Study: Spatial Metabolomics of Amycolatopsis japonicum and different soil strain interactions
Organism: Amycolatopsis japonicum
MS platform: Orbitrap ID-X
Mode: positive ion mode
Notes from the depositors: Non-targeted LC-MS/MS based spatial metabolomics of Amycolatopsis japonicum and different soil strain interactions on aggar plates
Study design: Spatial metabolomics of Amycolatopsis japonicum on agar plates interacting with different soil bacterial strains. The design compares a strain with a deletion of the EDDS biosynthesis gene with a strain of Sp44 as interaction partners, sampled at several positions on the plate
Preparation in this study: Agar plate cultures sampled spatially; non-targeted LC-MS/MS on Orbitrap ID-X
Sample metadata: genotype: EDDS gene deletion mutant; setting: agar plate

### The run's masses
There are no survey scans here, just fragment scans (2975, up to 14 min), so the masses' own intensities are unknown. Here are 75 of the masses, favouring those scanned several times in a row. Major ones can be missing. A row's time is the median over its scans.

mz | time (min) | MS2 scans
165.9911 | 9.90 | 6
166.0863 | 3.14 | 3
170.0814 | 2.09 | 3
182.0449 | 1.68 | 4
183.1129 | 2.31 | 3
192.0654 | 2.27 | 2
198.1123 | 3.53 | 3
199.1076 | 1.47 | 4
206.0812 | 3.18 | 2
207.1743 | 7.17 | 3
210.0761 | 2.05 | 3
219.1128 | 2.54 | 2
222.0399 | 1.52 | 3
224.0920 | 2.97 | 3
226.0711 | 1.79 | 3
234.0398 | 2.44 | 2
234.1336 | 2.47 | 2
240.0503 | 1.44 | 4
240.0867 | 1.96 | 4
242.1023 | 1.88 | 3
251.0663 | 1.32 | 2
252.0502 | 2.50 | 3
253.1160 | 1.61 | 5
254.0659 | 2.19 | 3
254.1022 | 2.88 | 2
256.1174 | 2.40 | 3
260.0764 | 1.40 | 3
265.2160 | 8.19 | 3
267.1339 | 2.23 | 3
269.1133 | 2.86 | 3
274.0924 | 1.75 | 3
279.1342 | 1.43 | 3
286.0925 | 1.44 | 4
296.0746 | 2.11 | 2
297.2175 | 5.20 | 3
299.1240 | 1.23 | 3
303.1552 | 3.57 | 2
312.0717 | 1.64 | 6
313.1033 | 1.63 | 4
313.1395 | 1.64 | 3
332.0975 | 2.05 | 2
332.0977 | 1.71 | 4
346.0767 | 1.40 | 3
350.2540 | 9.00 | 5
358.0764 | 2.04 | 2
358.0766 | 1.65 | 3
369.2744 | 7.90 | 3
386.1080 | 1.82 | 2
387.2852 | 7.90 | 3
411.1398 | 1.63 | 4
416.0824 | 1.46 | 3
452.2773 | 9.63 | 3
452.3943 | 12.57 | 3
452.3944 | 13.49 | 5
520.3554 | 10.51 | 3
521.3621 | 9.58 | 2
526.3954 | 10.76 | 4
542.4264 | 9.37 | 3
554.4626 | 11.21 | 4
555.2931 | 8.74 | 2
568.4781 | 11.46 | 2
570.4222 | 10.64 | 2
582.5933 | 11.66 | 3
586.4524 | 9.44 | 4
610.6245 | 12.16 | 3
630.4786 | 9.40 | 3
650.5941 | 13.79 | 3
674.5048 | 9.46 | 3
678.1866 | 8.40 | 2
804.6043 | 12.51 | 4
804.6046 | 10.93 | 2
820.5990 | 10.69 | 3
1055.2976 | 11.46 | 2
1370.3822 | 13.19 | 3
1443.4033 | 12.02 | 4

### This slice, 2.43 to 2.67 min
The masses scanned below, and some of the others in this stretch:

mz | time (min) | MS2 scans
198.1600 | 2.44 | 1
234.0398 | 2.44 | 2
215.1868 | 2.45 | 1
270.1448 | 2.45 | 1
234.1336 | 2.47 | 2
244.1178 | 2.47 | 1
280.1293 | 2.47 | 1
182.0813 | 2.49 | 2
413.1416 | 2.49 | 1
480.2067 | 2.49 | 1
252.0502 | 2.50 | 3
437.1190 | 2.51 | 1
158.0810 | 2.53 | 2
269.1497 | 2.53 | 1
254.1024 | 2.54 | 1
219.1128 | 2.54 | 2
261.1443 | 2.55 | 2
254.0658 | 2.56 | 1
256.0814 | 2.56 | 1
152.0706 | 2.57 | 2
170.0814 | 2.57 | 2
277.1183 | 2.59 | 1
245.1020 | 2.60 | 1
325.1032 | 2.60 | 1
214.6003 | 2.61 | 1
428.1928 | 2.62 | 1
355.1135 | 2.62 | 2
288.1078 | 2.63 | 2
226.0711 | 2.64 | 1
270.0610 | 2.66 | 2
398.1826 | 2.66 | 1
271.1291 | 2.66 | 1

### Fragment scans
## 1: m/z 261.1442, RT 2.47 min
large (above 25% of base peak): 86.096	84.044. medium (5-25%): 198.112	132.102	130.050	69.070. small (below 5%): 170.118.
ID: Level 2: gamma-Glutamylleucine | C11H20N2O5 | [M+H]+ | OC(=O)C(N)CCC(=O)NC(CC(C)C)C(=O)O Stereochemistry is not determined. Class: Organic acids and derivatives / Carboxylic acids and derivatives.
Peaks: m/z 84.044 C4H6NO+ (loss of C7H15NO4); m/z 86.096 C5H12N+ (loss of C6H9NO5); m/z 130.050 C5H8NO3+ (loss of C6H13NO2); m/z 132.102 C6H14NO2+ (loss of C5H7NO3); m/z 170.118 C9H16NO2+ (loss of C2H5NO3); m/z 198.112 C10H16NO3+ (loss of CH5NO2)

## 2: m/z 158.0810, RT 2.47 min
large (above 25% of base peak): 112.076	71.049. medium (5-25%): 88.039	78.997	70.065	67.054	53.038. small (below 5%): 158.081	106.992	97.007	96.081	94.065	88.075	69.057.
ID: Likely formula C7H11NO3 ([M+H]+, ion C7H12NO3+).
Peaks: m/z 53.038 C4H5+ (loss of C3H7NO3); m/z 67.054 C5H7+ (loss of C2H5NO3); m/z 70.065 C4H8N+ (loss of C3H4O3); m/z 71.049 C4H7O+ (loss of C3H5NO2); m/z 88.039 C3H6NO2+ (loss of C4H6O); m/z 94.065 C6H8N+ (loss of CH2O2 + H2O); m/z 112.076 C6H10NO+ (loss of CH2O2); m/z 158.081 precursor

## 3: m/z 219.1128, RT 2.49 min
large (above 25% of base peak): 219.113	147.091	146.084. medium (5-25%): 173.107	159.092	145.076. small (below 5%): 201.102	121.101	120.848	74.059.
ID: The ion is C12H15N2O2+.
Peaks: m/z 74.059 C3H8NO+ (loss of C9H7NO); m/z 121.101 C9H13+ (loss of C3H2N2O2); m/z 145.076 C9H9N2+ (loss of C3H6O2); m/z 146.084 C9H10N2+•; m/z 147.091 C9H11N2+ (loss of C3H4O2); m/z 159.092 C10H11N2+ (loss of C2H4O2); m/z 173.107 C11H13N2+ (loss of CH2O2); m/z 201.102 C12H13N2O+ (loss of H2O); m/z 219.113 precursor

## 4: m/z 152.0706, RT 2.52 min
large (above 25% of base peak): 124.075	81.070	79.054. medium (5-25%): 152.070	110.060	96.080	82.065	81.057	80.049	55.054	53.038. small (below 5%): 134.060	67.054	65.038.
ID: The ion is C8H10NO2+.
Peaks: m/z 53.038 C4H5+ (loss of C4H5NO2); m/z 55.054 C4H7+ (loss of C4H3NO2); m/z 65.038 C5H5+ (loss of C3H5NO2); m/z 79.054 C6H7+ (loss of C2H3NO2); m/z 80.049 C5H6N+ (loss of C3H4O2); m/z 81.070 C6H9+ (loss of C2HNO2); m/z 82.065 C5H8N+ (loss of C3H2O2); m/z 96.080 C6H10N+ (loss of C2O2); m/z 110.060 C6H8NO+ (loss of C2H2O); m/z 124.075 C7H10NO+ (loss of CO); m/z 134.060 C8H8NO+ (loss of H2O); m/z 152.070 precursor

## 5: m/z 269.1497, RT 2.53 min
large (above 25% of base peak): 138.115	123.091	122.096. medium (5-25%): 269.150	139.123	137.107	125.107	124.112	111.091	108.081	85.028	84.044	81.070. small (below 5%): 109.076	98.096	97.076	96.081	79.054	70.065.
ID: Best ion formula, uncertain: C13H21N2O4+. This scan alone may not settle the call.
Peaks: m/z 81.070 C6H9+ (loss of C7H12N2O4); m/z 84.044 C4H6NO+ (loss of C9H15NO3); m/z 85.028 C4H5O2+ (loss of C9H16N2O2); m/z 96.081 C6H10N+ (loss of C7H11NO4); m/z 108.081 C7H10N+ (loss of C6H11NO4); m/z 111.091 C6H11N2+ (loss of C7H10O4); m/z 122.096 C8H12N+ (loss of C5H9NO4); m/z 123.091 C7H11N2+ (loss of C6H10O4); m/z 124.112 C8H14N+ (loss of C5H7NO4); m/z 125.107 C7H13N2+ (loss of C6H8O4); m/z 137.107 C8H13N2+ (loss of C5H8O4); m/z 139.123 C8H15N2+ (loss of C5H6O4); m/z 269.150 precursor

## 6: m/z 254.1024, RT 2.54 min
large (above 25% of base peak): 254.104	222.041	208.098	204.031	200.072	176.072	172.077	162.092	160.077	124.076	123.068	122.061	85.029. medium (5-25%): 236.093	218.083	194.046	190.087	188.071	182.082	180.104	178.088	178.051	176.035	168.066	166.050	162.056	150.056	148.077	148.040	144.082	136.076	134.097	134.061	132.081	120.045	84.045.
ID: The ion is C12H16NO5+. This scan alone may not settle the call.

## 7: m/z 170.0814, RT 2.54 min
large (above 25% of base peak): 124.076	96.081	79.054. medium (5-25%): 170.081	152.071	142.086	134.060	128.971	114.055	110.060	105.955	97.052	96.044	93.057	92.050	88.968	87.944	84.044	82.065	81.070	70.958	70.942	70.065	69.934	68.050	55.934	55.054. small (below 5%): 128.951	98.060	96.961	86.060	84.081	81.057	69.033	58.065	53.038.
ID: The ion is C8H12NO3+.
Peaks: m/z 53.038 C4H5+ (loss of C4H7NO3); m/z 55.054 C4H7+ (loss of C4H5NO3); m/z 68.050 C4H6N+ (loss of C4H6O3); m/z 70.065 C4H8N+ (loss of C4H4O3); m/z 79.054 C6H7+ (loss of C2H5NO3); m/z 81.070 C6H9+ (loss of C2H3NO3); m/z 82.065 C5H8N+ (loss of C3H4O3); m/z 84.044 C4H6NO+ (loss of C4H6O2); m/z 92.050 C6H6N+ (loss of C2H6O3); m/z 93.057 C6H7N+•; m/z 96.044 C5H6NO+ (loss of C3H6O2); m/z 96.081 C6H10N+ (loss of C2H2O3); m/z 110.060 C6H8NO+ (loss of C2H4O2); m/z 114.055 C5H8NO2+ (loss of C3H4O); m/z 124.076 C7H10NO+ (loss of CH2O2); m/z 134.060 C8H8NO+ (loss of 2 H2O); m/z 142.086 C7H12NO2+ (loss of CO); m/z 152.071 C8H10NO2+ (loss of H2O); m/z 170.081 precursor

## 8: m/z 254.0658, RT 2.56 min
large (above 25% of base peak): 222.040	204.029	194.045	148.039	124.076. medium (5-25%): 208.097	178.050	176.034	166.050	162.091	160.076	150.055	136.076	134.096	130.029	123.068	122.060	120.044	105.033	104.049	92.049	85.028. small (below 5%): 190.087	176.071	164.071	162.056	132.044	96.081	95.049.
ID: Likely formula C11H11NO6 ([M+H]+, ion C11H12NO6+).
Peaks: m/z 85.028 C4H5O2+ (loss of C7H7NO4); m/z 92.049 C6H6N+ (loss of C5H6O6); m/z 104.049 C7H6N+ (loss of C4H6O6); m/z 105.033 C7H5O+ (loss of C4H7NO5); m/z 120.044 C7H6NO+ (loss of C4H6O5); m/z 122.060 C7H8NO+ (loss of C4H4O5); m/z 123.068 C7H9NO+•; m/z 124.076 C7H10NO+ (loss of C4H2O5); m/z 136.076 C8H10NO+ (loss of C3H2O5); m/z 148.039 C8H6NO2+ (loss of C3H6O4); m/z 150.055 C8H8NO2+ (loss of C3H4O4); m/z 166.050 C8H8NO3+ (loss of C3H4O3); m/z 176.034 C9H6NO3+ (loss of C2H6O3); m/z 178.050 C9H8NO3+ (loss of C2H4O3); m/z 194.045 C9H8NO4+ (loss of C2H4O2); m/z 204.029 C10H6NO4+; m/z 222.040 C10H8NO5+ (loss of CH4O)

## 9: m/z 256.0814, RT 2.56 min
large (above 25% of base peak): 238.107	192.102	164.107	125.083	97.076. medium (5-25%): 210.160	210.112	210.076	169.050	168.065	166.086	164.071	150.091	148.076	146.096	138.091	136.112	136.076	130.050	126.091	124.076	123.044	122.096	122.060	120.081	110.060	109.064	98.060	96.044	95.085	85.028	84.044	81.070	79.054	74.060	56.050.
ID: The ion is C11H14NO6+. Another ion of the same compound would help confirm this.
Peaks: m/z 56.050 C3H6N+; m/z 74.060 C3H8NO+ (loss of C8H6O5); m/z 79.054 C6H7+ (loss of C5H7NO6); m/z 81.070 C6H9+ (loss of C5H5NO6); m/z 84.044 C4H6NO+ (loss of C7H8O5); m/z 85.028 C4H5O2+ (loss of C7H9NO4); m/z 95.085 C7H11+ (loss of C4H3NO6); m/z 96.044 C5H6NO+ (loss of C6H8O5); m/z 98.060 C5H8NO+ (loss of C6H6O5); m/z 109.064 C7H9O+ (loss of C4H5NO5); m/z 110.060 C6H8NO+ (loss of C5H6O5); m/z 120.081 C8H10N+ (loss of C3H4O6); m/z 122.060 C7H8NO+ (loss of C4H6O5); m/z 122.096 C8H12N+ (loss of C3H2O6); m/z 123.044 C7H7O2+ (loss of C4H7NO4); m/z 124.076 C7H10NO+ (loss of C4H4O5); m/z 126.091 C7H12NO+ (loss of C4H2O5); m/z 130.050 C5H8NO3+ (loss of C6H6O3); m/z 136.076 C8H10NO+ (loss of C3H4O5); m/z 138.091 C8H12NO+ (loss of C3H2O5); m/z 148.076 C9H10NO+ (loss of C2H4O5); m/z 150.091 C9H12NO+ (loss of C2H2O5); m/z 164.071 C9H10NO2+ (loss of C2H4O4); m/z 166.086 C9H12NO2+ (loss of C2H2O4); m/z 168.065 C8H10NO3+ (loss of C3H4O3); m/z 169.050 C8H9O4+ (loss of C3H5NO2); m/z 210.076 C10H12NO4+ (loss of CH2O2)

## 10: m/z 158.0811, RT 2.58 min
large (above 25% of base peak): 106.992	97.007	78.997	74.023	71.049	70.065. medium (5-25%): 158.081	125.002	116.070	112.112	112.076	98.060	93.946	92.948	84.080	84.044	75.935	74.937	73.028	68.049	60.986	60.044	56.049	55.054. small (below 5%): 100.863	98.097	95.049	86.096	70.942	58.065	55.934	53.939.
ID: The ion is C7H12NO3+.
Peaks: m/z 55.054 C4H7+ (loss of C3H5NO3); m/z 56.049 C3H6N+ (loss of C4H6O3); m/z 60.044 C2H6NO+ (loss of C5H6O2); m/z 68.049 C4H6N+ (loss of C3H6O3); m/z 70.065 C4H8N+ (loss of C3H4O3); m/z 71.049 C4H7O+ (loss of C3H5NO2); m/z 73.028 C3H5O2+ (loss of C4H7NO); m/z 74.023 C2H4NO2+ (loss of C5H8O); m/z 84.044 C4H6NO+ (loss of C3H6O2); m/z 84.080 C5H10N+ (loss of C2H2O3); m/z 86.096 C5H12N+ (loss of C2O3); m/z 95.049 C6H7O+ (loss of CH5NO2); m/z 98.060 C5H8NO+ (loss of C2H4O2); m/z 112.076 C6H10NO+ (loss of CH2O2); m/z 116.070 C5H10NO2+ (loss of C2H2O); m/z 158.081 precursor

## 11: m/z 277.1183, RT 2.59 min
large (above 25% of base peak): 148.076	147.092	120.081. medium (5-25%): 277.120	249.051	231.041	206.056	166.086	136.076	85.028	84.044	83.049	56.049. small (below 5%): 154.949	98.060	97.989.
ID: The ion is C14H17N2O4+. Likely class: Carboxylic acids and derivatives.
Peaks: m/z 56.049 C3H6N+; m/z 83.049 C5H7O+ (loss of C9H10N2O3); m/z 84.044 C4H6NO+ (loss of C10H11NO3); m/z 85.028 C4H5O2+ (loss of C10H12N2O2); m/z 98.060 C5H8NO+ (loss of C9H9NO3); m/z 120.081 C8H10N+ (loss of C6H7NO4); m/z 136.076 C8H10NO+ (loss of C6H7NO3); m/z 147.092 C9H11N2+ (loss of C5H6O4); m/z 148.076 C9H10NO+ (loss of C5H7NO3); m/z 166.086 C9H12NO2+ (loss of C5H5NO2); m/z 277.120 precursor
Ranked candidates for C14H18N2O5 [M+H-H2O]+: 2-[3-(3-aminophenyl)propanoylamino]pentanedioic acid, Nc1cccc(CCC(=O)NC(CCC(=O)O)C(=O)O)c1 (0.09); O=C(O)CCC(NC(=O)CCCc1ccccn1)C(=O)O (in silico) (0.03); something else (0.88)

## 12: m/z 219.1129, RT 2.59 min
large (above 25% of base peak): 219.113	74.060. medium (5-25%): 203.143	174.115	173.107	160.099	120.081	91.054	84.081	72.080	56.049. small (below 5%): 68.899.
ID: The ion is C12H15N2O2+.
Peaks: m/z 56.049 C3H6N+ (loss of C9H9NO2); m/z 72.080 C4H10N+ (loss of C8H5NO2); m/z 74.060 C3H8NO+ (loss of C9H7NO); m/z 84.081 C5H10N+ (loss of C7H5NO2); m/z 91.054 C7H7+ (loss of C5H8N2O2); m/z 120.081 C8H10N+ (loss of C4H5NO2); m/z 160.099 C10H12N2+•; m/z 173.107 C11H13N2+ (loss of CH2O2); m/z 174.115 C11H14N2+•; m/z 219.113 precursor
Ranked candidates for C12H14N2O2 [M+H]+: 2-(2,5,6-trimethylbenzimidazol-1-yl)acetic acid, Cc1cc2nc(C)n(CC(=O)O)c2cc1C (0.32); something else (0.68)

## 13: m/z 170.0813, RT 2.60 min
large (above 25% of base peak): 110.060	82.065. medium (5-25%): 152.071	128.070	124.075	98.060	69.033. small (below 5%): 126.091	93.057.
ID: The ion is C8H12NO3+.
Peaks: m/z 69.033 C4H5O+ (loss of C4H7NO2); m/z 82.065 C5H8N+ (loss of C3H4O3); m/z 98.060 C5H8NO+ (loss of C3H4O2); m/z 110.060 C6H8NO+ (loss of C2H4O2); m/z 124.075 C7H10NO+ (loss of CH2O2); m/z 126.091 C7H12NO+ (loss of CO2); m/z 128.070 C6H10NO2+ (loss of C2H2O); m/z 152.071 C8H10NO2+ (loss of H2O)

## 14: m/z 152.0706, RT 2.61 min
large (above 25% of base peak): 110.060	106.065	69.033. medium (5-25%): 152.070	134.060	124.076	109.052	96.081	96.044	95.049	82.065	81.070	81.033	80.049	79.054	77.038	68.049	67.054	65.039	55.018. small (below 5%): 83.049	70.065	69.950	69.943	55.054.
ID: The ion is C8H10NO2+.
Peaks: m/z 55.018 C3H3O+ (loss of C5H7NO); m/z 55.054 C4H7+ (loss of C4H3NO2); m/z 65.039 C5H5+ (loss of C3H5NO2); m/z 67.054 C5H7+ (loss of C3H3NO2); m/z 68.049 C4H6N+ (loss of C4H4O2); m/z 69.033 C4H5O+ (loss of C4H5NO); m/z 70.065 C4H8N+ (loss of C4H2O2); m/z 77.038 C6H5+ (loss of C2H5NO2); m/z 79.054 C6H7+ (loss of C2H3NO2); m/z 80.049 C5H6N+ (loss of C3H4O2); m/z 81.033 C5H5O+ (loss of C3H5NO); m/z 81.070 C6H9+ (loss of C2HNO2); m/z 82.065 C5H8N+ (loss of C3H2O2); m/z 83.049 C5H7O+ (loss of C3H3NO); m/z 95.049 C6H7O+ (loss of C2H3NO); m/z 96.044 C5H6NO+ (loss of C3H4O); m/z 96.081 C6H10N+ (loss of C2O2); m/z 106.065 C7H8N+ (loss of CH2O2); m/z 110.060 C6H8NO+ (loss of C2H2O); m/z 124.076 C7H10NO+ (loss of CO); m/z 134.060 C8H8NO+ (loss of H2O); m/z 152.070 precursor

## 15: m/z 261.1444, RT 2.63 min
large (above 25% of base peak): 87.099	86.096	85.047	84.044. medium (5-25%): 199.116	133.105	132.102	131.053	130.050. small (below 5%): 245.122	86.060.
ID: Likely gamma-Glutamylleucine, CC(C)CC(NC(=O)CCC(N)C(=O)O)C(=O)O or a close isomer (C11H20N2O5, [M+H]+). Likely class: Carboxylic acids and derivatives.
Peaks: m/z 84.044 C4H6NO+ (loss of C7H15NO4); m/z 86.060 C4H8NO+ (loss of C7H13NO4); m/z 86.096 C5H12N+ (loss of C6H9NO5); m/z 130.050 C5H8NO3+ (loss of C6H13NO2); m/z 132.102 C6H14NO2+ (loss of C5H7NO3)
Ranked candidates for C11H20N2O5 [M+H]+: gamma-Glutamylleucine, CC(C)CC(NC(=O)CCC(N)C(=O)O)C(=O)O (0.31); Glu-Leu, CC(C)CC(NC(=O)C(N)CCC(=O)O)C(=O)O (0.04); gamma-Glu-Ile, CCC(C)C(NC(=O)CCC(N)C(=O)O)C(=O)O (0.04); something else (0.61)

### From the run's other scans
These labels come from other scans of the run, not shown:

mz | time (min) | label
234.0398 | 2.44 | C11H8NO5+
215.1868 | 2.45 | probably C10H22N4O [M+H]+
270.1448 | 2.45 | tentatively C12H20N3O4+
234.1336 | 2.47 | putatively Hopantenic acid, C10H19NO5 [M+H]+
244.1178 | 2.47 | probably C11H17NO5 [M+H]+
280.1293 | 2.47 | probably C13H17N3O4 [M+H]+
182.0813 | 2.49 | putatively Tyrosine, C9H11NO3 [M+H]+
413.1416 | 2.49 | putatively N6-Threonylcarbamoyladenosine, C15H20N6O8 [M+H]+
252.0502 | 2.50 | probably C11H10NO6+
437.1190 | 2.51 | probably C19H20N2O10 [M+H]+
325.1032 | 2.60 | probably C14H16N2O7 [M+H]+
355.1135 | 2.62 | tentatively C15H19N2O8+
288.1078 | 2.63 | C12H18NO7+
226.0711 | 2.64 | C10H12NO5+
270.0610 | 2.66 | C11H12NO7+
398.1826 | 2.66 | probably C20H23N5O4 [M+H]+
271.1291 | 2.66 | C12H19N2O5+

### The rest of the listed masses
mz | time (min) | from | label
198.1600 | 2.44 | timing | probably [M+H-NH3]+ of the molecule that gives 215.1868 (C10H22N4O)
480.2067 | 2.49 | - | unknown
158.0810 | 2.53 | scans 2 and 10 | probably C7H11NO3 [M+H]+
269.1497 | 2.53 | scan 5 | tentatively C13H21N2O4+
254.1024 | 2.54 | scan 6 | probably C12H16NO5+
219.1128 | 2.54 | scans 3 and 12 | C12H15N2O2+
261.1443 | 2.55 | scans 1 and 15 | putatively gamma-Glutamylleucine or an isomer, C11H20N2O5 [M+H]+
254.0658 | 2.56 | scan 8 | probably C11H11NO6 [M+H]+
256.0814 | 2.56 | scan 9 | probably C11H14NO6+
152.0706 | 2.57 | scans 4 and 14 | C8H10NO2+
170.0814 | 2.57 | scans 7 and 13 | C8H12NO3+
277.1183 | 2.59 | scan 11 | C14H17N2O4+
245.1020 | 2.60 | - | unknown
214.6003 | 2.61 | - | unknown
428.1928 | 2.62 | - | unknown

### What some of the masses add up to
- At 2.45 min, 2 masses probably come from one molecule, C10H22N4O: 215.1868 [M+H]+ and 198.1600 [M+H-NH3]+.